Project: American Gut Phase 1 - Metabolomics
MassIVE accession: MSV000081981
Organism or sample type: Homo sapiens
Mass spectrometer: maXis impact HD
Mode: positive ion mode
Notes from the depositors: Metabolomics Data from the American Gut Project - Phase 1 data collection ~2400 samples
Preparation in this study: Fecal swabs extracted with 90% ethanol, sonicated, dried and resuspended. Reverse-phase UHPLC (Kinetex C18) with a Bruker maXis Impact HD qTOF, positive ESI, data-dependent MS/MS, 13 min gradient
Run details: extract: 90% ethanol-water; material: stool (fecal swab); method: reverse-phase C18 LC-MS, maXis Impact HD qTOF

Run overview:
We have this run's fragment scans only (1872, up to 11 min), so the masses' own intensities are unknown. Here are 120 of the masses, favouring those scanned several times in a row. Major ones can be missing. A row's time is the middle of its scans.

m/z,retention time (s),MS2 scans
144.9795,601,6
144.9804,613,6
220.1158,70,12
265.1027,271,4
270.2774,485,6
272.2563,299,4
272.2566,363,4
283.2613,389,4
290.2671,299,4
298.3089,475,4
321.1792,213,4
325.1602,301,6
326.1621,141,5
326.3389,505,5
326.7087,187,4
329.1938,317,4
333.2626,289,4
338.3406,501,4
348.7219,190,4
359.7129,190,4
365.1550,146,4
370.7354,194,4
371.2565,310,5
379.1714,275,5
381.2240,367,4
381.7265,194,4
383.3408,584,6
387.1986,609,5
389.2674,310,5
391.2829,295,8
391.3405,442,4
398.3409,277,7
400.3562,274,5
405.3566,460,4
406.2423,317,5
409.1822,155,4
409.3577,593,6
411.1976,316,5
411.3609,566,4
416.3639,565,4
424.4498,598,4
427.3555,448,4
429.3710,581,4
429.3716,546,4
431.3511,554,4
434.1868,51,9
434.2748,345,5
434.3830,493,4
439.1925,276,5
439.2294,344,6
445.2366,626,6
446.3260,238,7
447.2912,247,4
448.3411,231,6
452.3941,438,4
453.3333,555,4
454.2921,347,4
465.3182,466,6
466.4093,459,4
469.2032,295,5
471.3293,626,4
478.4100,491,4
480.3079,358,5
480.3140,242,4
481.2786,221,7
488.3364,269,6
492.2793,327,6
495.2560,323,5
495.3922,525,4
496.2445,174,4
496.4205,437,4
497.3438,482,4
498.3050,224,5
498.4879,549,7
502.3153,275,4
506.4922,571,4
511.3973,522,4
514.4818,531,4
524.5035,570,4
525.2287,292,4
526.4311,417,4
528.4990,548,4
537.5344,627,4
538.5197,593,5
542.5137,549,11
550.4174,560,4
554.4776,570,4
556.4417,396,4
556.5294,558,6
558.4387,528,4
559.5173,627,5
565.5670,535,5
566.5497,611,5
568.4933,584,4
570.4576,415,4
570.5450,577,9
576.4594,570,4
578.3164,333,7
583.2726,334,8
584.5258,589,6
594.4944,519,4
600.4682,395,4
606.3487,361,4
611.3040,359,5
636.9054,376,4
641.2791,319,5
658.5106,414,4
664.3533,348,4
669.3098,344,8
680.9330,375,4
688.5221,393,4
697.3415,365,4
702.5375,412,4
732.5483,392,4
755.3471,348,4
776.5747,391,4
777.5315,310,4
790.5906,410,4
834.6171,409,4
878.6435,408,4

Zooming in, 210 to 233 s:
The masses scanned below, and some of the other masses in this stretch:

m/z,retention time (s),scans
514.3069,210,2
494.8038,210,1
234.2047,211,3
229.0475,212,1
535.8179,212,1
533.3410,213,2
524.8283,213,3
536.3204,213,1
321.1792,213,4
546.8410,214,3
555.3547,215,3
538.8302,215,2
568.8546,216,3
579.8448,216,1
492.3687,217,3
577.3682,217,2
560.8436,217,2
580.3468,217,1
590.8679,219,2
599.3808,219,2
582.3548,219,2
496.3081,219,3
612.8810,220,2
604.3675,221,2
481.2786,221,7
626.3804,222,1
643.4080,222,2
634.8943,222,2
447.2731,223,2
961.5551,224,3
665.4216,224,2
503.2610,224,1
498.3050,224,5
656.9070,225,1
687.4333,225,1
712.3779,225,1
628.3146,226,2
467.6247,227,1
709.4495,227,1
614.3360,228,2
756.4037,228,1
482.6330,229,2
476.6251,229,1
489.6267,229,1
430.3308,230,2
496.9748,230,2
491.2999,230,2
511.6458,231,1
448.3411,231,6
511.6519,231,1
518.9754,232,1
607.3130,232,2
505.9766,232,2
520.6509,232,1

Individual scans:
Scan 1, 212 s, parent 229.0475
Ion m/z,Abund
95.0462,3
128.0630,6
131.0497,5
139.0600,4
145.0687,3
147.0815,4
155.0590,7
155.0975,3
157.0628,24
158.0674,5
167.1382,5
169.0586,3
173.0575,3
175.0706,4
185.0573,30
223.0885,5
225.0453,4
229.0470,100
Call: Best ion formula, uncertain: C11H10NaO4+.
Annotated peaks:
- m/z 229.0470 precursor
- m/z 185.0573 C10H10NaO2+
- m/z 173.0575 C9H10NaO2+
- m/z 157.0628 C9H10NaO+
- m/z 131.0497 C9H7O+

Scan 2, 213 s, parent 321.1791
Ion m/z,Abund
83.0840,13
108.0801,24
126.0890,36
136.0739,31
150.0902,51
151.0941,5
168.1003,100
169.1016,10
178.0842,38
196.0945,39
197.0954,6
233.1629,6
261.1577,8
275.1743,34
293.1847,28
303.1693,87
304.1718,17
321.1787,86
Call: Ion C17H25N2O4+, likely [M+H]+ of C17H24N2O4; structure open.

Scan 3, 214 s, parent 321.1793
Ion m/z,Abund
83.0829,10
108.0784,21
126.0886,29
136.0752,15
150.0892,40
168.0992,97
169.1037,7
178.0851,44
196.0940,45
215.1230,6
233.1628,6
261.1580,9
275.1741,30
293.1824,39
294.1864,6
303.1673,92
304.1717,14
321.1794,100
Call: The ion is C17H25N2O4+. A better scan would help confirm this.

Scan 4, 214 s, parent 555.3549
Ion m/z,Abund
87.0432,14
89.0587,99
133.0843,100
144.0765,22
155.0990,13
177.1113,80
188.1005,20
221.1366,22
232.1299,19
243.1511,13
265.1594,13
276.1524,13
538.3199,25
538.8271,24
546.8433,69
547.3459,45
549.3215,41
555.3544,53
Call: Best ion formula, uncertain: C30H51O9+. A better scan would help confirm this. Much of the strong signal is not assigned to this ion.

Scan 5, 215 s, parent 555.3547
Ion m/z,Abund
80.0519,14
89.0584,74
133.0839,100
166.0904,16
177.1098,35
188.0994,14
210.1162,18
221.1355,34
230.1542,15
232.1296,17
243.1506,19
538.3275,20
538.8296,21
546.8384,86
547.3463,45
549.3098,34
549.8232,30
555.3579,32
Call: Best ion formula, uncertain: C30H51O9+. A better scan would help confirm this. Much of the strong signal is not assigned to this ion.

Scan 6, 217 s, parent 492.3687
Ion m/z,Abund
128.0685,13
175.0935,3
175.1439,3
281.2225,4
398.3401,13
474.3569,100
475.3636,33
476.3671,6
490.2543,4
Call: Ion C29H50NO5+, likely [M+H]+ of C29H49NO5; structure open. Likely class: Steroids and steroid derivatives.
Annotated peaks:
- m/z 475.3636 C29H49NO4+•
- m/z 474.3569 C29H48NO4+
- m/z 398.3401 C27H44NO+

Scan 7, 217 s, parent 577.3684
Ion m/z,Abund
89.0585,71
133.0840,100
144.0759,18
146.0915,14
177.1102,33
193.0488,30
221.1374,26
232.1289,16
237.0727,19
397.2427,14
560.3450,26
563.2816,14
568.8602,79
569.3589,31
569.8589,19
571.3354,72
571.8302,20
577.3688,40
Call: By mass alone: 146.0915 C5H12N3O2+, 144.0759 C5H10N3O2+.

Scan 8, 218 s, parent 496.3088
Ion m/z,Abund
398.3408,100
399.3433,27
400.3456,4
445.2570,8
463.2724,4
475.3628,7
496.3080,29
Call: Best ion formula, uncertain: C27H46NO5S+. Likely class: Steroids and steroid derivatives.
Annotated peaks:
- m/z 496.3080 precursor
- m/z 398.3408 C27H44NO+

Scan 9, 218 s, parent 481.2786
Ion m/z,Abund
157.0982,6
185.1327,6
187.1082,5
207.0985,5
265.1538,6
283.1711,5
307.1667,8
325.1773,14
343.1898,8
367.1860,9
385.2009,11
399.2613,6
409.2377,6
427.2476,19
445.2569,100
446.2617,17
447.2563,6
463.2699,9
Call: Best ion formula, uncertain: C26H41O8+.
Annotated peaks:
- m/z 463.2699 C26H39O7+
- m/z 445.2569 C26H37O6+
- m/z 427.2476 C26H35O5+
- m/z 409.2377 C26H33O4+
- m/z 385.2009 C23H29O5+
- m/z 185.1327 C14H17+

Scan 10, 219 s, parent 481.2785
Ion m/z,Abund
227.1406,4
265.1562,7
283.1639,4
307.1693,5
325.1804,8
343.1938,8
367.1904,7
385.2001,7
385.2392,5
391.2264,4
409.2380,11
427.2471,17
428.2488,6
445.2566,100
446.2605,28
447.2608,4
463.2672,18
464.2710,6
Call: Best ion formula, uncertain: C26H41O8+.
Annotated peaks:
- m/z 463.2672 C26H39O7+
- m/z 445.2566 C26H37O6+
- m/z 427.2471 C26H35O5+
- m/z 409.2380 C26H33O4+
- m/z 385.2001 C23H29O5+
- m/z 367.1904 C23H27O4+

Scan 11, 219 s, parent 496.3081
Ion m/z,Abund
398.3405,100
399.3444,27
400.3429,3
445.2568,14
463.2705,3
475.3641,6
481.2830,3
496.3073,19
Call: Best ion formula, uncertain: C27H46NO5S+. Likely class: Steroids and steroid derivatives.
Annotated peaks:
- m/z 496.3073 precursor
- m/z 398.3405 C27H44NO+

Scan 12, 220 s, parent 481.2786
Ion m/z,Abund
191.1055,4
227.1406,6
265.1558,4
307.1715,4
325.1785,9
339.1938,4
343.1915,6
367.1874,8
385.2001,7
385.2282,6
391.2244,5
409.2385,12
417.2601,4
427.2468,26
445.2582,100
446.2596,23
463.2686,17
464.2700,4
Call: Best ion formula, uncertain: C26H41O8+.
Annotated peaks:
- m/z 463.2686 C26H39O7+
- m/z 445.2582 C26H37O6+
- m/z 427.2468 C26H35O5+
- m/z 417.2601 C25H37O5+
- m/z 409.2385 C26H33O4+
- m/z 391.2244 C26H31O3+
- m/z 385.2001 C23H29O5+
- m/z 367.1874 C23H27O4+

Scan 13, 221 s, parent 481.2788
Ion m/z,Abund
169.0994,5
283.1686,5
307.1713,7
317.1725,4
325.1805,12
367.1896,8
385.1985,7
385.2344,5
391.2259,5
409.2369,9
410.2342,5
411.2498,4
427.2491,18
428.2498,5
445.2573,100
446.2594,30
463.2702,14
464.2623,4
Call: Best ion formula, uncertain: C26H41O8+.
Annotated peaks:
- m/z 463.2702 C26H39O7+
- m/z 445.2573 C26H37O6+
- m/z 427.2491 C26H35O5+
- m/z 409.2369 C26H33O4+
- m/z 391.2259 C26H31O3+
- m/z 385.2344 C24H33O4+
- m/z 385.1985 C23H29O5+
- m/z 367.1896 C23H27O4+
- m/z 317.1725 C19H25O4+

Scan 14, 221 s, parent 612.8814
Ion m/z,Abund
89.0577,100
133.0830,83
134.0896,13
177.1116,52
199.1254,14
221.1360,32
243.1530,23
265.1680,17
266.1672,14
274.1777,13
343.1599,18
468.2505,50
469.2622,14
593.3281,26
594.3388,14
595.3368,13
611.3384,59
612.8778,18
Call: Unassigned.

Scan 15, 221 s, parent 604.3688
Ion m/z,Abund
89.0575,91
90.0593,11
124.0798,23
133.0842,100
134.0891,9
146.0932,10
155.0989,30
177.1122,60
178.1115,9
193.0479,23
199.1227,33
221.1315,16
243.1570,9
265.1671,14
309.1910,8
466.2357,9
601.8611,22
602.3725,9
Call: The ion is C30H54NO11+. A better scan would help confirm this. Much of the strong signal is not assigned to this ion.

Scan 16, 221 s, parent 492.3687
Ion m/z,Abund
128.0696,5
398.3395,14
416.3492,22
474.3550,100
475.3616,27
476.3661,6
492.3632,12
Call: Ion C29H50NO5+, likely [M+H]+ of C29H49NO5; structure open. Likely class: Steroids and steroid derivatives.
Annotated peaks:
- m/z 474.3550 C29H48NO4+
- m/z 398.3395 C27H44NO+
- m/z 128.0696 C6H10NO2+

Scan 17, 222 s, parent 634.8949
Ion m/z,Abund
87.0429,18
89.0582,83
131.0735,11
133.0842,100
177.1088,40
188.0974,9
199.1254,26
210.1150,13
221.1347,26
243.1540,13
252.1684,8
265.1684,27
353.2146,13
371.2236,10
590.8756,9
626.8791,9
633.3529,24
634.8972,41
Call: By mass alone: 87.0429 C4H7O2+.

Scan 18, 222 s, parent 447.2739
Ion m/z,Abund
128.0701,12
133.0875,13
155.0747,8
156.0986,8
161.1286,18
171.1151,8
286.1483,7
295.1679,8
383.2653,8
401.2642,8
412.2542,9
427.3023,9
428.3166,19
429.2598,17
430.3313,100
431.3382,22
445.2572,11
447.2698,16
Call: Best ion formula, uncertain: C26H39O6+. A better scan would help confirm this. Much of the strong signal is not assigned to this ion.

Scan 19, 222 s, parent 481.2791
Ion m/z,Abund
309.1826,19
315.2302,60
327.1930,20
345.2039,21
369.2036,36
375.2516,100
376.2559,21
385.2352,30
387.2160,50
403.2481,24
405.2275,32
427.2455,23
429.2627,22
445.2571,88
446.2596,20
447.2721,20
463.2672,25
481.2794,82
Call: Ion C26H41O8+, likely [M+H]+ of C26H40O8; structure open.
Annotated peaks:
- m/z 481.2794 precursor
- m/z 463.2672 C26H39O7+
- m/z 445.2571 C26H37O6+
- m/z 427.2455 C26H35O5+
- m/z 405.2275 C23H33O6+
- m/z 403.2481 C24H35O5+
- m/z 387.2160 C23H31O5+
- m/z 385.2352 C24H33O4+
- m/z 375.2516 C23H35O4+
- m/z 369.2036 C23H29O4+
- m/z 345.2039 C21H29O4+
- m/z 315.2302 C21H31O2+

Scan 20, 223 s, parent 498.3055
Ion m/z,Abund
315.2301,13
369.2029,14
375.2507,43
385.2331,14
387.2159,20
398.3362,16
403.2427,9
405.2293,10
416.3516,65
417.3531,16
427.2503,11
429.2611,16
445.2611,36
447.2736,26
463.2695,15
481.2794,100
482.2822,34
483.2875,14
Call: Elutes with scan 19, and together they fit one molecule, C26H40O8, as [M+H]+ there and [M+NH4]+ here. So this ion is probably C26H44NO8+.

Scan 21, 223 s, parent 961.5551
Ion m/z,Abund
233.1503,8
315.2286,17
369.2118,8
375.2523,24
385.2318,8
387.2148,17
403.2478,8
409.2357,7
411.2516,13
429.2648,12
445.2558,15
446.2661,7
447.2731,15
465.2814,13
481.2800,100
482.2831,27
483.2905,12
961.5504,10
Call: Appears at about the same time as scan 19, and the two masses fit one molecule, C26H40O8, as [M+H]+ there and [2M+H]+ here. That would make the ion C52H81O16+.
Annotated peaks:
- m/z 961.5504 precursor
- m/z 483.2905 C33H39O3+
- m/z 481.2800 C26H41O8+
- m/z 465.2814 C26H41O7+
- m/z 447.2731 C26H39O6+
- m/z 445.2558 C26H37O6+
- m/z 429.2648 C26H37O5+
- m/z 411.2516 C26H35O4+
- m/z 409.2357 C26H33O4+
- m/z 403.2478 C24H35O5+
- m/z 387.2148 C23H31O5+
- m/z 375.2523 C23H35O4+
- m/z 369.2118 C16H33O9+

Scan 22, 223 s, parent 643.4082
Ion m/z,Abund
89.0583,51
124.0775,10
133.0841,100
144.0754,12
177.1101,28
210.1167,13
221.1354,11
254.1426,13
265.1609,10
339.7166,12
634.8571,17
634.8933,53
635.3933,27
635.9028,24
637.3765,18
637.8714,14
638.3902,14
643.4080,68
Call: Best ion formula, uncertain: C34H59O11+. A better scan would help confirm this. Much of the strong signal is not assigned to this ion.

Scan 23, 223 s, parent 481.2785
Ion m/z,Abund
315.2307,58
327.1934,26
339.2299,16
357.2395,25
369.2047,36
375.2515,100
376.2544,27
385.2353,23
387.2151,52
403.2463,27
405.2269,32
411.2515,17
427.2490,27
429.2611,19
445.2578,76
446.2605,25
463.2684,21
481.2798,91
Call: Ion C26H41O8+, likely [M+H]+ of C26H40O8; structure open.
Annotated peaks:
- m/z 481.2798 precursor
- m/z 463.2684 C26H39O7+
- m/z 445.2578 C26H37O6+
- m/z 427.2490 C26H35O5+
- m/z 405.2269 C23H33O6+
- m/z 403.2463 C24H35O5+
- m/z 387.2151 C23H31O5+
- m/z 385.2353 C24H33O4+
- m/z 375.2515 C23H35O4+
- m/z 369.2047 C23H29O4+
- m/z 357.2395 C23H33O3+
- m/z 339.2299 C23H31O2+
- m/z 315.2307 C21H31O2+

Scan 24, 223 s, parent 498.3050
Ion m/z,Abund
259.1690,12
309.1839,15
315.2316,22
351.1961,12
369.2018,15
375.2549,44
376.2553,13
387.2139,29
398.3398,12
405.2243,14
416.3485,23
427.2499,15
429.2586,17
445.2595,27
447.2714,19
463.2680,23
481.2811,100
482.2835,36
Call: Appears at about the same time as scan 19, and the two masses fit one molecule, C26H40O8, as [M+H]+ there and [M+NH4]+ here. So this ion is probably C26H44NO8+.
Annotated peaks:
- m/z 481.2811 C26H41O8+
- m/z 463.2680 C26H39O7+
- m/z 445.2595 C26H37O6+
- m/z 405.2243 C23H33O6+
- m/z 387.2139 C23H31O5+
- m/z 351.1961 C23H27O3+
- m/z 315.2316 C21H31O2+
- m/z 259.1690 C17H23O2+

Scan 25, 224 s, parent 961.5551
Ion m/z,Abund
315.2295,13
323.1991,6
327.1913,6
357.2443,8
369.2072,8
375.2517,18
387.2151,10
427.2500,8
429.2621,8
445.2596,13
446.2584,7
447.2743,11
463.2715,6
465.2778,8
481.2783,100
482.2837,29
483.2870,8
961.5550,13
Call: Appears at about the same time as scan 19, and the two masses fit one molecule, C26H40O8, as [M+H]+ there and [2M+H]+ here. That would make the ion C52H81O16+.
Annotated peaks:
- m/z 961.5550 precursor
- m/z 481.2783 C26H41O8+
- m/z 465.2778 C33H37O2+
- m/z 447.2743 C26H39O6+
- m/z 445.2596 C26H37O6+
- m/z 429.2621 C26H37O5+
- m/z 387.2151 C23H31O5+
- m/z 375.2517 C23H35O4+
- m/z 369.2072 C23H29O4+
- m/z 323.1991 C22H27O2+
- m/z 315.2295 C21H31O2+

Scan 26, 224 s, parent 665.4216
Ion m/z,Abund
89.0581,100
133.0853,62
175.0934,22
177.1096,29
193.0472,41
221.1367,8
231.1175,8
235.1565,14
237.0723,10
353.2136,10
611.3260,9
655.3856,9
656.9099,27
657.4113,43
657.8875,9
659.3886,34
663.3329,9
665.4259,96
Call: Best ion formula, uncertain: C32H66KO11+. A better scan would help confirm this. Much of the strong signal is not assigned to this ion.

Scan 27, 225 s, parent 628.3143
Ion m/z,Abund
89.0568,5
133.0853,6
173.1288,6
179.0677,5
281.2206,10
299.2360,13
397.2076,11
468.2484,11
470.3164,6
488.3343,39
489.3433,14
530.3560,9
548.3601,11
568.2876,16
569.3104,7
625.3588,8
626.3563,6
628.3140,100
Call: Unassigned.

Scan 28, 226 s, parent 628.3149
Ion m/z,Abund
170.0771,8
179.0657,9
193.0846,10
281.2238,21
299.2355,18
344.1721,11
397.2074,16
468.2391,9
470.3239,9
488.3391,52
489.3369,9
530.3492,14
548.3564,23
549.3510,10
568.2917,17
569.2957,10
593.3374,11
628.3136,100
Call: Losses from the precursor: C2H4O2 to 568.2917, SO3 to 548.3564.

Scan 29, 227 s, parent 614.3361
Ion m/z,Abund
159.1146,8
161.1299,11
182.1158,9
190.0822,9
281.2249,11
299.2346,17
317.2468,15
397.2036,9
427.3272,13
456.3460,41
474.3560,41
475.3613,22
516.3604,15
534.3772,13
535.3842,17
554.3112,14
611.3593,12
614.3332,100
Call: Losses from the precursor: SO3 to 534.3772, H3PO4 to 516.3604.

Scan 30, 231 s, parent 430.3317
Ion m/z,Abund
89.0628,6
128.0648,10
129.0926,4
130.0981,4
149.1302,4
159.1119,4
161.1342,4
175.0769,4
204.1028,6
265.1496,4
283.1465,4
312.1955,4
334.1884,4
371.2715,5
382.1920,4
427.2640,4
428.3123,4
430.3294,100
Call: Best ion formula, uncertain: C27H44NO3+.

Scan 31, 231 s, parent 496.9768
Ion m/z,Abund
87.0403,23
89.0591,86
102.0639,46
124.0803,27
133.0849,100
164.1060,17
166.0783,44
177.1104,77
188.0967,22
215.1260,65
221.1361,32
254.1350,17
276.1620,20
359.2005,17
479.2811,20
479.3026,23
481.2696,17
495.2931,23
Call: By mass alone: 89.0591 C4H9O2+.

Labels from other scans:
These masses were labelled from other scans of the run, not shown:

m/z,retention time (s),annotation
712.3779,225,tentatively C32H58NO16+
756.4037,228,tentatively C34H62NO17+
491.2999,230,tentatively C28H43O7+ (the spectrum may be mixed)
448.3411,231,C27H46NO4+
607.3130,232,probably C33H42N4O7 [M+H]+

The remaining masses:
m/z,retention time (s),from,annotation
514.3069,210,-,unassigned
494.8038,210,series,"likely a PEG-type polymer or detergent, in a series with steps of C2H4O"
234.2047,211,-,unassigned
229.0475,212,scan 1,tentatively C11H10NaO4+
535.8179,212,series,"likely a PEG-type polymer or detergent, in a series with steps of C2H4O"
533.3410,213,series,"likely a PEG-type polymer or detergent, in a series with steps of C2H4O"
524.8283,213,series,"likely a PEG-type polymer or detergent, in a series with steps of C2H4O"
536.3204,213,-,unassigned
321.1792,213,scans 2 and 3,probably C17H24N2O4 [M+H]+
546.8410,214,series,"likely a PEG-type polymer or detergent, in a series with steps of C2H4O"
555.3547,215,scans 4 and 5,"tentatively C30H51O9+ (the spectrum may be mixed), in a PEG-type series, so probably a contaminant"
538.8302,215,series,"likely a PEG-type polymer or detergent, in a series with steps of C2H4O"
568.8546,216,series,"likely a PEG-type polymer or detergent, in a series with steps of C2H4O"
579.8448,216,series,"likely a PEG-type polymer or detergent, in a series with steps of C2H4O"
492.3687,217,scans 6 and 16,probably C29H49NO5 [M+H]+
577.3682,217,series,"likely a PEG-type polymer or detergent, in a series with steps of C2H4O"
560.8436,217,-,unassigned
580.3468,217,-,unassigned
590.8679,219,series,"likely a PEG-type polymer or detergent, in a series with steps of C2H4O"
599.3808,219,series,"likely a PEG-type polymer or detergent, in a series with steps of C2H4O"
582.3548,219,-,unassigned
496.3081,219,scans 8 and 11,tentatively C27H46NO5S+
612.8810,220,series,"likely a PEG-type polymer or detergent, in a series with steps of C2H4O"
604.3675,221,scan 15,probably C30H54NO11+ (the spectrum may be mixed)
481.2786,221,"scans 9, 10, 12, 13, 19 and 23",probably C26H40O8 [M+H]+
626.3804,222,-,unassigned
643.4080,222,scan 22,"tentatively C34H59O11+ (the spectrum may be mixed), in a PEG-type series, so probably a contaminant"
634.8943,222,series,"likely a PEG-type polymer or detergent, in a series with steps of C2H4O"
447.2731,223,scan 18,tentatively C26H39O6+ (the spectrum may be mixed)
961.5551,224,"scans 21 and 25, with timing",probably [2M+H]+ of the molecule that gives 481.2786 (C26H40O8)
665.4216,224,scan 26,tentatively C32H66KO11+ (the spectrum may be mixed)
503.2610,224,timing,probably [M+Na]+ of the molecule that gives 481.2786 (C26H40O8)
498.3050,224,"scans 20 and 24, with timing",probably [M+NH4]+ of the molecule that gives 481.2786 (C26H40O8)
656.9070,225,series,"likely a PEG-type polymer or detergent, in a series with steps of C2H4O"
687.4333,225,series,"likely a PEG-type polymer or detergent, in a series with steps of C2H4O"
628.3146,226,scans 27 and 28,unassigned
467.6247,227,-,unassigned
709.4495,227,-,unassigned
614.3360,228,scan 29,unassigned
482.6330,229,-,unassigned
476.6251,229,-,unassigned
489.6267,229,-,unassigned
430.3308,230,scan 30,tentatively C27H44NO3+
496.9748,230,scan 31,unassigned
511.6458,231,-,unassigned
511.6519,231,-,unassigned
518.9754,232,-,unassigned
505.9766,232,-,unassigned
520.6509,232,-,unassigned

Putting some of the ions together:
- At 221 s, 4 masses probably come from one molecule, C26H40O8: 481.2786 [M+H]+, 503.2610 [M+Na]+, 498.3050 [M+NH4]+ and 961.5551 [2M+H]+.